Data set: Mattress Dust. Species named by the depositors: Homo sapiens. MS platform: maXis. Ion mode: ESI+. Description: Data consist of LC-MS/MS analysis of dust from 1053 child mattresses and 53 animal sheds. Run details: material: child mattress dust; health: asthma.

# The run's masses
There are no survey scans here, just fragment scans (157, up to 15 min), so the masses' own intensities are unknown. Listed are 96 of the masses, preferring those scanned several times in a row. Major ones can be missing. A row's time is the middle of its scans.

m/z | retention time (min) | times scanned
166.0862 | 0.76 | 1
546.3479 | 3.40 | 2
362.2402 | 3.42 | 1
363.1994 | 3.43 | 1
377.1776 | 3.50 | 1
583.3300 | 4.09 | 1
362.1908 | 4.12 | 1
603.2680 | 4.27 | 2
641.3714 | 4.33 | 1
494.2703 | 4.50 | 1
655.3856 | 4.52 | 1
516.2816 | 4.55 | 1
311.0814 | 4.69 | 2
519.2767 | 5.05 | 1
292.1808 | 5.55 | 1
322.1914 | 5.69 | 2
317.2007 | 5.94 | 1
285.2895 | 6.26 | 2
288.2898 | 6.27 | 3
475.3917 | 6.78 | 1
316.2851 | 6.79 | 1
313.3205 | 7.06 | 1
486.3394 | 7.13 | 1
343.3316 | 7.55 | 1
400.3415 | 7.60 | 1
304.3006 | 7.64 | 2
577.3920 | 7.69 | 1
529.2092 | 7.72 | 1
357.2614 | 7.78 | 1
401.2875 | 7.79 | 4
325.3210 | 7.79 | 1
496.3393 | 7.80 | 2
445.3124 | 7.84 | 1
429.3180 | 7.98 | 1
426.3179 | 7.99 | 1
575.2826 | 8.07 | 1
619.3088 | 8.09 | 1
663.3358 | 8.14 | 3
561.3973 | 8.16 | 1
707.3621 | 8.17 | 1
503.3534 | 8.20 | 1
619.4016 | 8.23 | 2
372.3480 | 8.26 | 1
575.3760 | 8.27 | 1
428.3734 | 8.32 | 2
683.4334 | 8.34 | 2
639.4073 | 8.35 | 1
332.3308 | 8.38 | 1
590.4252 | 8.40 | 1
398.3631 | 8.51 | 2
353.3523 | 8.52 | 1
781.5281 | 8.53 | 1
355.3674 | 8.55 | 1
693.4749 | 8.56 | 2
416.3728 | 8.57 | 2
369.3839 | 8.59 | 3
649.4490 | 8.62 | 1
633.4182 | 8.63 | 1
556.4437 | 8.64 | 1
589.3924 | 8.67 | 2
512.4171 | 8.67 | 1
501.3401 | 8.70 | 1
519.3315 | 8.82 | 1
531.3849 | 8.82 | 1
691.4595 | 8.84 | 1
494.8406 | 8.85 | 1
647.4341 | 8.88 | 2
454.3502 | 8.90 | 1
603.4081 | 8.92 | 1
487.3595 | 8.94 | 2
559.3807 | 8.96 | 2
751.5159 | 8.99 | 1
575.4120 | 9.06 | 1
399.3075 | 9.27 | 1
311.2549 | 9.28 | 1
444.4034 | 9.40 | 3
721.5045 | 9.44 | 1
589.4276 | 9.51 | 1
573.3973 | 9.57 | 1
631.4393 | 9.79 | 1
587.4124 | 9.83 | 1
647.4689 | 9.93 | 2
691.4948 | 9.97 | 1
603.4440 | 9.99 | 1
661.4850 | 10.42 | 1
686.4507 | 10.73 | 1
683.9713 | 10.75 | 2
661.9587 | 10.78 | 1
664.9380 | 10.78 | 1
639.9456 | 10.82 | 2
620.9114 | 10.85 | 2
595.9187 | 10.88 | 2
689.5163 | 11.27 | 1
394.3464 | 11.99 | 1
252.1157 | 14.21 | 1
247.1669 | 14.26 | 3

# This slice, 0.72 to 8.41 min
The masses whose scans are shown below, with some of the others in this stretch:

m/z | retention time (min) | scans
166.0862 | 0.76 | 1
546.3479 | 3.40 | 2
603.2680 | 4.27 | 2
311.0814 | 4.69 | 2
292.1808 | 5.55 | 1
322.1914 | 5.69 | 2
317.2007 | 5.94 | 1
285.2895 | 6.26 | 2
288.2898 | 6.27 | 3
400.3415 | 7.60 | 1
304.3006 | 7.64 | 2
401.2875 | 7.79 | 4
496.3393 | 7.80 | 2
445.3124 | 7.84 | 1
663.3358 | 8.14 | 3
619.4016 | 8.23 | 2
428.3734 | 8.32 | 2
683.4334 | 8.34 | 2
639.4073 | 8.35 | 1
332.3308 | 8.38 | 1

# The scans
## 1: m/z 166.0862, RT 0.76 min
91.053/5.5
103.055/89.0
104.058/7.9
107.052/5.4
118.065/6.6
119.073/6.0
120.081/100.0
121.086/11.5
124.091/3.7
Phenylalanine, NC(Cc1ccccc1)C(=O)O; C9H11NO2, [M+H]+. No standard was run. Likely class: Carboxylic acids and derivatives.
Candidates for C9H11NO2 [M+H]+, with the chance of each:
- Phenylalanine, NC(Cc1ccccc1)C(=O)O 0.93
- not listed 0.07
Assigned peaks:
- m/z 91.053 C7H7+ benzyl/tropylium
- m/z 103.055 C8H7+ (loss of CH5NO2)
- m/z 118.065 C8H8N+ (loss of CH4O2)
- m/z 120.081 C8H10N+ phenylalanine immonium

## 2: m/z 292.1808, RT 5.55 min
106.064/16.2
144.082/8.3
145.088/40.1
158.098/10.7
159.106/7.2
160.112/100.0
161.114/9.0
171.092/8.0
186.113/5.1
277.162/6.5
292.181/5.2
The ion is C19H22N3+.
Assigned peaks:
- m/z 106.064 C7H8N+ (loss of C12H14N2)
- m/z 144.082 C10H10N+ (loss of C9H12N2)
- m/z 160.112 C11H14N+ (loss of C8H8N2)
- m/z 171.092 C11H11N2+ (loss of C8H11N)
- m/z 292.181 precursor

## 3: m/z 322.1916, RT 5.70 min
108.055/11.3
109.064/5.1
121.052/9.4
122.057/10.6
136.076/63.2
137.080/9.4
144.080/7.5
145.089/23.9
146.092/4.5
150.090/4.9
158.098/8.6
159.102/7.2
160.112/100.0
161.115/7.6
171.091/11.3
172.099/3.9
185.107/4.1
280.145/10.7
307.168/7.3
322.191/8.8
The ion is C20H24N3O+.
Assigned peaks:
- m/z 108.055 C5H6N3+
- m/z 136.076 C8H10NO+ (loss of C12H14N2)
- m/z 144.080 C10H10N+ (loss of C10H14N2O)
- m/z 150.090 C9H12NO+ (loss of C11H12N2)
- m/z 158.098 C11H12N+ (loss of C9H12N2O)
- m/z 160.112 C11H14N+ (loss of C9H10N2O)
- m/z 171.091 C11H11N2+ (loss of C9H13NO)
- m/z 185.107 C12H13N2+ (loss of C8H11NO)
- m/z 280.145 C17H18N3O+ (loss of C3H6)
- m/z 322.191 precursor

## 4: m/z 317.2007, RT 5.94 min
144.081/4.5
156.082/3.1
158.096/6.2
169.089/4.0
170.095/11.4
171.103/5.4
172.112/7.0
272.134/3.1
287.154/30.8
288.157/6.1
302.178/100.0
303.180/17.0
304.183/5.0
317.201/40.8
The ion is C22H25N2+.
Candidates, with the chance of each:
- C[N+]1=C(C=C2Nc3ccccc3C2(C)C)C(C)(C)c2ccccc21 as [M+H]+ 0.28
- CN(C)c1ccc(C=CC=CC2=Nc3ccccc3C2(C)C)cc1 as [M+H]+ 0.06
- CC(C1=Nc2ccccc2C1(C)C)=C1Nc2ccccc2C1(C)C as [M+H]+ (in silico) 0.05
- not listed 0.61
Assigned peaks:
- m/z 144.081 C10H10N+ (loss of C12H15N)
- m/z 158.096 C11H12N+ (loss of C11H13N)
- m/z 170.095 C12H12N+ (loss of C10H13N)
- m/z 172.112 C12H14N+ (loss of C10H11N)
- m/z 287.154 C20H19N2+ (loss of C2H6)
- m/z 317.201 precursor

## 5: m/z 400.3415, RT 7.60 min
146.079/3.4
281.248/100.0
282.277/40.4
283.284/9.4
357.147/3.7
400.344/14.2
The ion is C23H46NO4+.
Candidates for C23H46NO4 [M]+, with the chance of each:
- 2-[(3S)-3-acetyloxyhexadecanoyl]oxyethyl-trimethylazanium, CCCCCCCCCCCCCC(CC(=O)OCC[N+](C)(C)C)OC(C)=O 0.40
- not listed 0.60
Assigned peaks:
- m/z 281.248 C18H33O2+ (loss of C5H13NO2)
- m/z 282.277 C18H36NO+ (loss of C5H10O3)
- m/z 400.344 precursor

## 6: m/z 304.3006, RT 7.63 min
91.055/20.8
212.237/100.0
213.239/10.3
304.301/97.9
Benzododecinium, CCCCCCCCCCCC[N+](C)(C)Cc1ccccc1 or a close isomer (C21H38N, [M]+). Likely class: Benzene and substituted derivatives.
Assigned peaks:
- m/z 91.055 C7H7+
- m/z 212.237 C14H30N+ (loss of C7H8)
- m/z 304.301 precursor

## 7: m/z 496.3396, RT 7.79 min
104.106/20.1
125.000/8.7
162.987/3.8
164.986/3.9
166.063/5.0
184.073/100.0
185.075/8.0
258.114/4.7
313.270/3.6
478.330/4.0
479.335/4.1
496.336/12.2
LPC 16:0, C24H50NO7P, [M+H]+; lysophosphatidylcholine by its class-specific fragments. Branching and the place of the chain on the backbone are not determined.
Assigned peaks:
- m/z 104.106 C5H14NO+
- m/z 125.000 C2H6O4P+
- m/z 166.063 C5H13NO3P+
- m/z 184.073 C5H15NO4P+
- m/z 496.336 precursor

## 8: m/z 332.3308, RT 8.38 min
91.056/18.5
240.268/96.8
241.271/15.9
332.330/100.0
Benzyl-dimethyl-tetradecylammonium, CCCCCCCCCCCCCC[N+](C)(C)Cc1ccccc1 or a close isomer (C23H42N, [M]+). Likely class: Benzene and substituted derivatives.
Assigned peaks:
- m/z 91.056 C7H7+
- m/z 240.268 C16H34N+ (loss of C7H8)
- m/z 332.330 precursor

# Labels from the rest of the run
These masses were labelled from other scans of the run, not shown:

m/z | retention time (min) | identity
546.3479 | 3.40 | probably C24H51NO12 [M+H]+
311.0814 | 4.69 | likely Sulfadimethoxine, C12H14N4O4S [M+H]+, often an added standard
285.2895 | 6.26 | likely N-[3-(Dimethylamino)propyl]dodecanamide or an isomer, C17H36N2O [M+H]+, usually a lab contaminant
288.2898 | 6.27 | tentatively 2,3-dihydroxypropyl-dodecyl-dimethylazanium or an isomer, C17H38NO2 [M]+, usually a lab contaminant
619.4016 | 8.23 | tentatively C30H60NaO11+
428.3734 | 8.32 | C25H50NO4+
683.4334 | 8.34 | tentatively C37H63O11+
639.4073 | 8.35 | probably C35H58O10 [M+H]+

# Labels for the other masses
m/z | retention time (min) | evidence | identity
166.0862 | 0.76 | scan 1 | Phenylalanine, C9H11NO2 [M+H]+
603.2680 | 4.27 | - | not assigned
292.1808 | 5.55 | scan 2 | C19H22N3+
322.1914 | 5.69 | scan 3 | C20H24N3O+
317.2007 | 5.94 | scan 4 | C22H25N2+
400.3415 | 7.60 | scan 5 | C23H46NO4+
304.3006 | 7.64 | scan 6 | Benzododecinium or an isomer, C21H38N [M]+, usually a lab contaminant
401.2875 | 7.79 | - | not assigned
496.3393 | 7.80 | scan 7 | LPC 16:0, C24H50NO7P [M+H]+
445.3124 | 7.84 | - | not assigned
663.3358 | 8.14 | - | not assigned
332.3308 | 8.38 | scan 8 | Benzyl-dimethyl-tetradecylammonium or an isomer, C23H42N [M]+, usually a lab contaminant